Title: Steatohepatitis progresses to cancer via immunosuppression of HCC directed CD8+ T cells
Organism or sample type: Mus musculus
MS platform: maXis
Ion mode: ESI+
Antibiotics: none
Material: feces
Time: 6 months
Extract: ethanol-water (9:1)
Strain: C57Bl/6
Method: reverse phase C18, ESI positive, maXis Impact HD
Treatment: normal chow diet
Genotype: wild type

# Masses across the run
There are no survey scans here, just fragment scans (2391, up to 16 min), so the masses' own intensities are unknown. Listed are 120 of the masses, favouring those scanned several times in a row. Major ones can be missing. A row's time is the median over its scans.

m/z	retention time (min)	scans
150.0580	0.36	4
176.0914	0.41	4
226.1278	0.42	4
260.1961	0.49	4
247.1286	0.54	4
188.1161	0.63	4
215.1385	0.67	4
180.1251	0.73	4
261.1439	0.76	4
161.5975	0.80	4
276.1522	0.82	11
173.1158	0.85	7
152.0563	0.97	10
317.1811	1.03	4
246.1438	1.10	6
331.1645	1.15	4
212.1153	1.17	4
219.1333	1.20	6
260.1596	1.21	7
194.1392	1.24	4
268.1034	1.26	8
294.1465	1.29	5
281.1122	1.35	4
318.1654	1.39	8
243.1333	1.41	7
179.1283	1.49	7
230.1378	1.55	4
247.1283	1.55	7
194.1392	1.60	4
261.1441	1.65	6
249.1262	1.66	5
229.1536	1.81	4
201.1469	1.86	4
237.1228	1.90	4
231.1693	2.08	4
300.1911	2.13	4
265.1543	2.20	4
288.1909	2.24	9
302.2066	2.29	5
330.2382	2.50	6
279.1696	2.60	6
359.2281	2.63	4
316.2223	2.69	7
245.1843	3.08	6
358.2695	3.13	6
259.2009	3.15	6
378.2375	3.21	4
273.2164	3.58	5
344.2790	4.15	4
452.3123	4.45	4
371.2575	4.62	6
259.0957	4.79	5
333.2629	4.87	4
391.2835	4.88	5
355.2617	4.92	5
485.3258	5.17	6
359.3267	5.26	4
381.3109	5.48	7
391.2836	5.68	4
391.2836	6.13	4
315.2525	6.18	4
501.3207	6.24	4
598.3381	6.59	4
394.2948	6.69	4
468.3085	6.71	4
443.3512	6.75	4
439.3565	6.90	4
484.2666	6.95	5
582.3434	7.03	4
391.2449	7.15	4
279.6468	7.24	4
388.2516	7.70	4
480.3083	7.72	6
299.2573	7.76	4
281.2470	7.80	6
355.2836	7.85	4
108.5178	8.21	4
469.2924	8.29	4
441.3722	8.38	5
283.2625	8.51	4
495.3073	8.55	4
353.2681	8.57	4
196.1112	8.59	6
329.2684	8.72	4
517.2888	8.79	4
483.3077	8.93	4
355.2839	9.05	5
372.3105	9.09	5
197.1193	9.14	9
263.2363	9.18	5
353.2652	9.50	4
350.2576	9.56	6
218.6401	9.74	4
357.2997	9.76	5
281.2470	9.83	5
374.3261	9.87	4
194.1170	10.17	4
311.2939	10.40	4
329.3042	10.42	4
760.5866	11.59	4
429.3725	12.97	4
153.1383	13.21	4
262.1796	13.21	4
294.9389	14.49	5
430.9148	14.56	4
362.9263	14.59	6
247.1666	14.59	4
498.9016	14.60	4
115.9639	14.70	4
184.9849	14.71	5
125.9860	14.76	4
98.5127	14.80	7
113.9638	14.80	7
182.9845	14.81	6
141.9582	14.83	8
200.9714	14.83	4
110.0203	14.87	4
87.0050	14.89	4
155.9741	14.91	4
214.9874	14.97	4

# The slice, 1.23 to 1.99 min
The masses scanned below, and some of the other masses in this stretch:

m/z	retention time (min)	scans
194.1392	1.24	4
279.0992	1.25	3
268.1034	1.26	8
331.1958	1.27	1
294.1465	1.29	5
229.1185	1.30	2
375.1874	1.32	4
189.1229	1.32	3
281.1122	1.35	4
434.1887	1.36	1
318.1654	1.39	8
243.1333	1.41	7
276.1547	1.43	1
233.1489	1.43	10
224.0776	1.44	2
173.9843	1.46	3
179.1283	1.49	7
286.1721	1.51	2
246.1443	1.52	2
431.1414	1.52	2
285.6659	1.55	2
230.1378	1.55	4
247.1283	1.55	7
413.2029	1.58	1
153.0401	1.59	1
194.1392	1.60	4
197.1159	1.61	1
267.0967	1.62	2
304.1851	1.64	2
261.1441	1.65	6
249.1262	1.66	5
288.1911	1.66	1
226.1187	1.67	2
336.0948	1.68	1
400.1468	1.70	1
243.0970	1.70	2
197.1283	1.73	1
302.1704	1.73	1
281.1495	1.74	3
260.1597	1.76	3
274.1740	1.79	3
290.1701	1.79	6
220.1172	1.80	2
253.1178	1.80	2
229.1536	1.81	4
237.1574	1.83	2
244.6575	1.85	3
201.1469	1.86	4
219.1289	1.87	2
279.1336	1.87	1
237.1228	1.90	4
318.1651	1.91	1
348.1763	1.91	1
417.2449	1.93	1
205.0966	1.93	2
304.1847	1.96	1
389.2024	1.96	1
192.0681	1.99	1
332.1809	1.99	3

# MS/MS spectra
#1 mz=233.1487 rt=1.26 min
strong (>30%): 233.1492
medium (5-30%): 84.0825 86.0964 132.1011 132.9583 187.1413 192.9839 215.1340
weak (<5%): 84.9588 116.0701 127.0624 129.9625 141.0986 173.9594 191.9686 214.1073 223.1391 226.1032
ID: Ion C10H21N2O4+, likely [M+H]+ of C10H20N2O4; structure open.

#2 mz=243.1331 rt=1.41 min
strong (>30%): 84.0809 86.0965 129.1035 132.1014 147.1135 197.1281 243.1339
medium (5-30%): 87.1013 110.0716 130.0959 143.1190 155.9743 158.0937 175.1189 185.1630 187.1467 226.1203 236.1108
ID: Ion C11H19N2O4+, likely [M+H]+ of C11H18N2O4; structure open. (p = 0.71). Class: Carboxylic acids and derivatives.
Chance of each structure for C11H18N2O4 [M+H]+: Pyroglutamylleucine, CC(C)CC(NC(=O)C1CCC(=O)N1)C(=O)O 12%; CC=C(NC=O)C(=O)NC(CC(C)C)C(=O)O (in silico) 4%; other 84%
Assigned peaks: 243.1339: C11H19N2O4+ precursor; 197.1281: C10H17N2O2+; 147.1135: C6H15N2O2+; 132.1014: C6H14NO2+; 86.0965: C5H12N+; 84.0809: C5H10N+

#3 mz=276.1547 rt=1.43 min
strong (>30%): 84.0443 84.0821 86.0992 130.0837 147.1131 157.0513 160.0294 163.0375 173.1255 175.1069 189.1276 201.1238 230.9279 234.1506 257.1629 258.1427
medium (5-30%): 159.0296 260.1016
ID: Mass differences fit C2H5NO2 to 201.1238, C5H7NO3 to 147.1131. Low-mass fragments fit 84.0443 C4H6NO+. Possible markers: 84.0443 (glutamate or glutamine fragment).

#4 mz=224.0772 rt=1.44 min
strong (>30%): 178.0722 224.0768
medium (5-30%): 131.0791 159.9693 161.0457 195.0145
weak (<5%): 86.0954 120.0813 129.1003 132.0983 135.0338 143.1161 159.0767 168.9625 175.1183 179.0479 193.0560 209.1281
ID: Ion C8H10N5O3+, likely [M+H]+ of C8H9N5O3; structure open. (p = 0.81).
Chance of each structure for C8H9N5O3 [M+H]+: 2-[(6-oxo-1,7-dihydropurin-2-yl)amino]propanoic acid, CC(Nc1nc2nc[nH]c2c(=O)[nH]1)C(=O)O 11%; other 89%
Assigned peaks: 224.0768: C8H10N5O3+ precursor; 178.0722: C7H8N5O+; 161.0457: C7H5N4O+

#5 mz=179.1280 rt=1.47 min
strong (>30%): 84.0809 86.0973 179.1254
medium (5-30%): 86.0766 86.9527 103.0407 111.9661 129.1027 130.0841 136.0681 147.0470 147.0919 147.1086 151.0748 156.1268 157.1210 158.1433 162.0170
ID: Low-mass fragments fit 86.0973 C5H12N+, 84.0809 C5H10N+. Possible markers: 86.0973 (leucine or isoleucine immonium), 84.0809 (lysine or pipecolate immonium).

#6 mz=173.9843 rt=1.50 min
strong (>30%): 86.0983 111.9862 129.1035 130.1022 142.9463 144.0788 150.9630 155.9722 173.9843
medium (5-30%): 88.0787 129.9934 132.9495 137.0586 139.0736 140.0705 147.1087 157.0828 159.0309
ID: Ion formula probably C5H4NO4S+. This scan alone may not settle the call. Some main peaks are unassigned, so the spectrum may be mixed.

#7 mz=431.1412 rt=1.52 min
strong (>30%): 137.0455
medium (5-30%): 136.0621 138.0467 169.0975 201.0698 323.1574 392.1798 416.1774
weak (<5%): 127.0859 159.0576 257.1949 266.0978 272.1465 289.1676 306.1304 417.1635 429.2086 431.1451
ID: Ion C16H23N4O10+, likely [M+H]+ of C16H22N4O10; structure open. This scan alone may not settle the call. (p = 0.70).
Assigned peaks: 431.1451: C16H23N4O10+ precursor; 169.0975: C8H13N2O2+; 137.0455: C5H5N4O+; 127.0859: C6H11N2O+

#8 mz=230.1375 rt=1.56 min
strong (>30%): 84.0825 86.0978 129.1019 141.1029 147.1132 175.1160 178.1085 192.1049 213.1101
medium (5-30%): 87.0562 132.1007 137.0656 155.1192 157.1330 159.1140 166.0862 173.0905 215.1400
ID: Ion formula probably C11H20NO4+. Some main peaks are unassigned, so the spectrum may be mixed.

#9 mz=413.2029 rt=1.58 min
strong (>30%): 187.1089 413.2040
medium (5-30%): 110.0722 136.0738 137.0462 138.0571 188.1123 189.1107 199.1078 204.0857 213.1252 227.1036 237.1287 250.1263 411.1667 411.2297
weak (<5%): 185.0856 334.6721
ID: Ion C18H29N4O7+, likely [M+H]+ of C18H28N4O7; structure open. (p = 0.92).
Chance of each structure for C18H28N4O7 [M+H]+: CC(NC(=O)C1CCCN1C(=O)C(CCC(=O)O)NC(=O)C1CCCN1)C(=O)O (in silico) 16%; other 84%
Assigned peaks: 413.2040: C18H29N4O7+ precursor; 227.1036: C10H15N2O4+; 204.0857: C8H14NO5+; 199.1078: C9H15N2O3+; 137.0462: C5H5N4O+

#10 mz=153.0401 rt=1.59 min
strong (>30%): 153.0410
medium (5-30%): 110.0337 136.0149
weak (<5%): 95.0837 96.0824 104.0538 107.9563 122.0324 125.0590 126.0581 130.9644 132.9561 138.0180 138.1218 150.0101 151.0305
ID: Ion C5H5N4O2+, likely [M+H]+ of C5H4N4O2; structure open.

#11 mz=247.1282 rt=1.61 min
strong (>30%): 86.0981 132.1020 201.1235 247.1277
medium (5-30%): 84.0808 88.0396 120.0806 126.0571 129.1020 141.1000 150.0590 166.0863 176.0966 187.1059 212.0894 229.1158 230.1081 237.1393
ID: Composition C10H19N2O5+; not identified further. This scan alone may not settle the call.

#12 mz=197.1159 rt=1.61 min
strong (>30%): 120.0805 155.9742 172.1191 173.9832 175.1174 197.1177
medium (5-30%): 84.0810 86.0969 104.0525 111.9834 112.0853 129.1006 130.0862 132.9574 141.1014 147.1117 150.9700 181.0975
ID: Low-mass fragments fit 120.0805 C8H10N+, 86.0969 C5H12N+. Possible markers: 120.0805 (phenylalanine immonium), 86.0969 (leucine or isoleucine immonium).

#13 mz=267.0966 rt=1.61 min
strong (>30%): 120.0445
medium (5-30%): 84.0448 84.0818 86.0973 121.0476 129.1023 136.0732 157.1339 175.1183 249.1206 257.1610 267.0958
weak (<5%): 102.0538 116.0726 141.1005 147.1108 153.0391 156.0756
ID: [M+H]+ of C12H14N2O5; best candidate, uncertain: Aminobenzoyl-glutamate, Nc1ccc(C(=O)NC(CCC(=O)O)C(=O)O)cc1. This scan alone may not settle the call. (p = 0.53).
Chance of each structure for C12H14N2O5 [M+H]+: Aminobenzoyl-glutamate, Nc1ccc(C(=O)NC(CCC(=O)O)C(=O)O)cc1 53%; other 47%
Assigned peaks: 267.0958: C12H15N2O5+ precursor; 120.0445: C7H6NO+; 84.0448: C4H6NO+

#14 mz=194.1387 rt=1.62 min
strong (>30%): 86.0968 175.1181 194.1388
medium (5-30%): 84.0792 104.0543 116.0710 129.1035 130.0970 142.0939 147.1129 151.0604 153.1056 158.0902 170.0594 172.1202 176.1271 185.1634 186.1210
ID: Low-mass fragments fit 86.0968 C5H12N+. Possible markers: 86.0968 (leucine or isoleucine immonium).

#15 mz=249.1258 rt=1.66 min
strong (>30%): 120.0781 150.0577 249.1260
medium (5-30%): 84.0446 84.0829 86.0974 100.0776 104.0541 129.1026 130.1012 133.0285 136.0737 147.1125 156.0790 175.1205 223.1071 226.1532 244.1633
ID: Tentatively met-val, CSCCC(N)C(=O)NC(C(=O)O)C(C)C or a related isomer (C10H20N2O3S, [M+H]+). (p = 0.57). Class: Carboxylic acids and derivatives. This scan alone may not settle the call.
Chance of each structure for C10H20N2O3S [M+H]+: met-val, CSCCC(N)C(=O)NC(C(=O)O)C(C)C 40%; other 60%
Assigned peaks: 249.1260: C10H21N2O3S+ precursor; 150.0577: C5H12NO2S+; 147.1125: C6H15N2O2+; 133.0285: C8H5O2+; 129.1026: C6H13N2O+; 84.0446: C4H6NO+

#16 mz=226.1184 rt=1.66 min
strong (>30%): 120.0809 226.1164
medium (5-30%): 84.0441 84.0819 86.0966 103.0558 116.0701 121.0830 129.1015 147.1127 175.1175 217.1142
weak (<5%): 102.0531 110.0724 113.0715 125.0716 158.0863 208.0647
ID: Low-mass fragments fit 120.0809 C8H10N+, 116.0701 C5H10NO2+, 86.0966 C5H12N+, 84.0441 C4H6NO+. Possible markers: 120.0809 (phenylalanine immonium). Ranked ion formulas (unconfirmed): C10H16N3O3+, score 0.14.

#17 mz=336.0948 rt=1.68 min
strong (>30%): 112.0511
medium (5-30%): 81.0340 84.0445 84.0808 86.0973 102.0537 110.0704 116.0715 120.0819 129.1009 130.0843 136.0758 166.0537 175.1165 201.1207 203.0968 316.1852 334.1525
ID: Low-mass fragments fit 136.0758 C8H10NO+, 116.0715 C5H10NO2+, 110.0704 C5H8N3+, 86.0973 C5H12N+, 84.0808 C5H10N+, 84.0445 C4H6NO+, 81.0340 C5H5O+. Possible markers: 84.0808 (lysine or pipecolate immonium).

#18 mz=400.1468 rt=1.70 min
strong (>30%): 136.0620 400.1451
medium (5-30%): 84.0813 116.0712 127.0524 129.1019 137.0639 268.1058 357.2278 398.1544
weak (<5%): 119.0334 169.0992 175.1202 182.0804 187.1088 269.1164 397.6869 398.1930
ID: Ion C15H22N5O8+, likely [M+H]+ of C15H21N5O8; structure open. This scan alone may not settle the call. (p = 0.71).
Chance of each structure for C15H21N5O8 [M+H]+: Nc1ncnc2c1ncn2C1OC(COC2OC(CO)C(O)C2O)C(O)C1O 12%; Nc1ncnc2c1ncn2C1OC(CO)C(O)C1OC1OC(CO)C(O)C1O 9%; OCC1OC(Nc2ncnc3c2ncn3C2OC(CO)C(O)C2O)C(O)C1O 9%; Nc1ncnc2c1ncn2C1OC(CO)C(OC2OC(CO)C(O)C2O)C1O 3%; other 67%
Assigned peaks: 400.1451: C15H22N5O8+ precursor; 268.1058: C12H16N2O5+•; 182.0804: C9H12NO3+; 136.0620: C5H6N5+; 129.1019: C6H13N2O+; 116.0712: C5H10NO2+; 84.0813: C5H10N+

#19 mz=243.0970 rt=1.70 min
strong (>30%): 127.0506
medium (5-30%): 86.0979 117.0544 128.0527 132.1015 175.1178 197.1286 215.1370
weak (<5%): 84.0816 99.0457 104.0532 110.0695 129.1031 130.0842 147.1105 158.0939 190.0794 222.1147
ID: Ion C10H15N2O5+, likely [M+H]+ of C10H14N2O5; structure open. This scan alone may not settle the call. (p = 0.76).
Assigned peaks: 127.0506: C5H7N2O2+; 117.0544: C5H9O3+; 84.0816: C5H10N+

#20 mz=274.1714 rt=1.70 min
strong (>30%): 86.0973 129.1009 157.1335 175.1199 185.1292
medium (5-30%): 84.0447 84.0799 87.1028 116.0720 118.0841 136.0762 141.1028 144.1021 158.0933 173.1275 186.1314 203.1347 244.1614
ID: Mass differences fit CH2O to 244.1614. Low-mass fragments fit 141.1028 C7H13N2O+.

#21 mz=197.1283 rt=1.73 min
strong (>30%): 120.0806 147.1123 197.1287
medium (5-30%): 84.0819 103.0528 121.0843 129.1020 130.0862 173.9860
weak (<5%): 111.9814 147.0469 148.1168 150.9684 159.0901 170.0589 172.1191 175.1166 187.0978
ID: Ion formula probably C10H17N2O2+. This scan alone may not settle the call. (p = 0.80).
Assigned peaks: 197.1287: C10H17N2O2+ precursor; 147.1123: C6H15N2O2+; 130.0862: C6H12NO2+; 129.1020: C6H13N2O+; 120.0806: C8H10N+

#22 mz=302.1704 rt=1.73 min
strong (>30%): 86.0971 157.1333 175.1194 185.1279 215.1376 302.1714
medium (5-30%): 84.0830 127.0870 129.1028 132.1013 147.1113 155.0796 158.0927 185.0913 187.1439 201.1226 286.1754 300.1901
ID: Ion C13H24N3O5+, likely [M+H]+ of C13H23N3O5; structure open. (p = 0.84).
Assigned peaks: 302.1714: C13H24N3O5+ precursor; 215.1376: C10H19N2O3+; 201.1226: C9H17N2O3+; 187.1439: C9H19N2O2+; 185.1279: C9H17N2O2+; 185.0913: C8H13N2O3+; 158.0927: C6H12N3O2+; 157.1333: C8H17N2O+; 132.1013: C6H14NO2+; 129.1028: C6H13N2O+; 127.0870: C6H11N2O+; 86.0971: C5H12N+

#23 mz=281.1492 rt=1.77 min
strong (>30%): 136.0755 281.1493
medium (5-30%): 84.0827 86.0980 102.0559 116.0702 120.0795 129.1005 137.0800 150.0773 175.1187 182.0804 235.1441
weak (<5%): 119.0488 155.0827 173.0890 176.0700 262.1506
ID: [M+H]+ of C14H20N2O4; probably Tyrosyl-Valine, CC(C)C(NC(=O)C(N)Cc1ccc(O)cc1)C(=O)O or a near isomer. (p = 0.81). Class: Carboxylic acids and derivatives.
Assigned peaks: 281.1493: C14H21N2O4+ precursor; 235.1441: C13H19N2O2+; 182.0804: C9H12NO3+; 176.0700: C10H10NO2+; 136.0755: C8H10NO+; 119.0488: C8H7O+; 116.0702: C5H10NO2+

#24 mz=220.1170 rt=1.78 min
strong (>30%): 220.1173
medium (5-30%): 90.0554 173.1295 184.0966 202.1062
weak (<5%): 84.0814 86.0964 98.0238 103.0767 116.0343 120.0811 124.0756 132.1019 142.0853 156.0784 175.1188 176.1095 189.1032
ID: [M+H]+ of C9H17NO5, probably pantothenic acid, CC(C)(CO)C(O)C(=O)NCCC(=O)O. (p = 0.84).
Chance of each structure for C9H17NO5 [M+H]+: pantothenic acid, CC(C)(CO)C(O)C(=O)NCCC(=O)O 84%; other 16%
Assigned peaks: 220.1173: C9H18NO5+ precursor; 202.1062: C9H16NO4+; 184.0966: C9H14NO3+; 142.0853: C7H12NO2+; 132.1019: C6H14NO2+; 124.0756: C7H10NO+; 120.0811: C8H10N+; 116.0343: C4H6NO3+ (*C(=O)NCCC(=O)O); 98.0238: C4H4NO2+; 90.0554: C3H8NO2+; 86.0964: C5H12N+; 84.0814: C5H10N+

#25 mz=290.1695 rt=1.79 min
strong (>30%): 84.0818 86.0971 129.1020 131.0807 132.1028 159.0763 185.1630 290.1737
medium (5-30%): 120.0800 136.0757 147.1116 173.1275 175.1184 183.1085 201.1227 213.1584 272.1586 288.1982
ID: Mass differences fit H2O to 272.1586. Ranked ion formulas (unconfirmed): C12H24N3O5+, score 0.79. Top candidate: [M+H]+ of C12H23N3O5. Assuming C12H24N3O5+: fragments: 272.1586 C12H22N3O4+, 213.1584 C11H21N2O2+, 201.1227 C9H17N2O3+, 173.1275 C8H17N2O2+, 159.0763 C6H11N2O3+, 147.1116 C6H15N2O2+, 136.0757 C8H10NO+, 131.0807 C5H11N2O2+, 129.1020 C6H13N2O+, 120.0800 C8H10N+, 86.0971 C5H12N+.

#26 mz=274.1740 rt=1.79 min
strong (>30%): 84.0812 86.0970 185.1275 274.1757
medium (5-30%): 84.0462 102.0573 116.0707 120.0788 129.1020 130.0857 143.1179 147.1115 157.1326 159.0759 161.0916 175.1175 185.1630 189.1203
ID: Ion C12H24N3O4+, likely [M+H]+ of C12H23N3O4; structure open. (p = 0.85).
Assigned peaks: 274.1757: C12H24N3O4+ precursor; 185.1275: C9H17N2O2+; 161.0916: C6H13N2O3+; 159.0759: C6H11N2O3+; 157.1326: C8H17N2O+; 143.1179: C7H15N2O+; 130.0857: C6H12NO2+; 129.1020: C6H13N2O+; 116.0707: C5H10NO2+; 86.0970: C5H12N+; 84.0812: C5H10N+

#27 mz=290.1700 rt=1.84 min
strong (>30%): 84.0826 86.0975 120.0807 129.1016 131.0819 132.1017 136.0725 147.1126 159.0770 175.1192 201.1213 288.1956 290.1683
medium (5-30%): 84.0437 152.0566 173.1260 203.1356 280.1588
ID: Low-mass fragments fit 147.1126 C6H15N2O2+, 120.0807 C8H10N+, 84.0437 C4H6NO+. Possible markers: 120.0807 (phenylalanine immonium), 84.0437 (glutamate or glutamine fragment).

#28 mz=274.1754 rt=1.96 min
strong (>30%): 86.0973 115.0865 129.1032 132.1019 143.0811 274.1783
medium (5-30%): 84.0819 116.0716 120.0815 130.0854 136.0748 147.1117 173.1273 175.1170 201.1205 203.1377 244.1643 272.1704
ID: Ion C12H24N3O4+, likely [M+H]+ of C12H23N3O4; structure open. (p = 0.97).
Assigned peaks: 274.1783: C12H24N3O4+ precursor; 244.1643: C11H22N3O3+; 203.1377: C9H19N2O3+; 173.1273: C8H17N2O2+; 147.1117: C6H15N2O2+; 143.0811: C6H11N2O2+; 136.0748: C8H10NO+; 132.1019: C6H14NO2+; 130.0854: C6H12NO2+; 120.0815: C8H10N+; 115.0865: C5H11N2O+; 86.0973: C5H12N+

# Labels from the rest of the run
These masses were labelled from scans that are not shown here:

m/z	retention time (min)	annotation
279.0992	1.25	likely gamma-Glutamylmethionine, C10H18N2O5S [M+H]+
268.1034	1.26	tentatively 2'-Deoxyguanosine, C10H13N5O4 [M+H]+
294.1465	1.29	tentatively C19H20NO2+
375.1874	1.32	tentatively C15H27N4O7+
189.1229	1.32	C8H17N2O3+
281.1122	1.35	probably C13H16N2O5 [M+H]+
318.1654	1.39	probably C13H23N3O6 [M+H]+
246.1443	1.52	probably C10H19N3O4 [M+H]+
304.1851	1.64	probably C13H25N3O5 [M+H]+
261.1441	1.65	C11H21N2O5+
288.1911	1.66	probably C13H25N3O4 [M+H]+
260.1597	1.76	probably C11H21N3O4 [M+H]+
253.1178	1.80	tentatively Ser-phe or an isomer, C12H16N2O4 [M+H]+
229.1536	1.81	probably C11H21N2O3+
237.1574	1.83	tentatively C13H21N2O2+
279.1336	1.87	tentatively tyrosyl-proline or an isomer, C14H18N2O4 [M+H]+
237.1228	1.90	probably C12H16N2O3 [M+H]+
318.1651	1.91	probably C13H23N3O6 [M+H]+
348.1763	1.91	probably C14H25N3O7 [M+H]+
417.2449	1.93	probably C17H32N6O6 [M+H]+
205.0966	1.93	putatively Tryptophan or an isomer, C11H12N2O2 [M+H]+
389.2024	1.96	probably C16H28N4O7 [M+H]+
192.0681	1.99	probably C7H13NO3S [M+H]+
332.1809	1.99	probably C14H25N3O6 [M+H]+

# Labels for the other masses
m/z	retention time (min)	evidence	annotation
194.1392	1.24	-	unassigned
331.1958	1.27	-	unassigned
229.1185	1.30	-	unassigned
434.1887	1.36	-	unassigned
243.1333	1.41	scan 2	probably C11H18N2O4 [M+H]+
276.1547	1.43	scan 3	unassigned
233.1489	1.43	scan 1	probably C10H20N2O4 [M+H]+
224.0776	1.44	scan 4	probably C8H9N5O3 [M+H]+
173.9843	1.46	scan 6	tentatively C5H4NO4S+ (the spectrum may be mixed)
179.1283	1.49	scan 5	unassigned
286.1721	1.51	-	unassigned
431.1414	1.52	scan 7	probably C16H22N4O10 [M+H]+
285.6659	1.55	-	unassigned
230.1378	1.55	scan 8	tentatively C11H20NO4+ (the spectrum may be mixed)
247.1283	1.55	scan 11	probably C10H19N2O5+
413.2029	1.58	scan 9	probably C18H28N4O7 [M+H]+
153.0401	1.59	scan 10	probably C5H4N4O2 [M+H]+
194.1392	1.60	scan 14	unassigned
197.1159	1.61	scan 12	unassigned
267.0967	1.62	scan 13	tentatively Aminobenzoyl-glutamate, C12H14N2O5 [M+H]+
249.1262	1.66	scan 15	tentatively met-val or an isomer, C10H20N2O3S [M+H]+
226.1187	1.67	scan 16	unassigned
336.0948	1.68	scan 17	unassigned
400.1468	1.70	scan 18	probably C15H21N5O8 [M+H]+
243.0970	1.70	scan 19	probably C10H14N2O5 [M+H]+
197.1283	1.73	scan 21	tentatively C10H17N2O2+
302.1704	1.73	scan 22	probably C13H23N3O5 [M+H]+
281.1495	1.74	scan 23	likely Tyrosyl-Valine or an isomer, C14H20N2O4 [M+H]+
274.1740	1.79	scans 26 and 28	probably C12H23N3O4 [M+H]+
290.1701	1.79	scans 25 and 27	unassigned
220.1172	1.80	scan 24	likely pantothenic acid, C9H17NO5 [M+H]+
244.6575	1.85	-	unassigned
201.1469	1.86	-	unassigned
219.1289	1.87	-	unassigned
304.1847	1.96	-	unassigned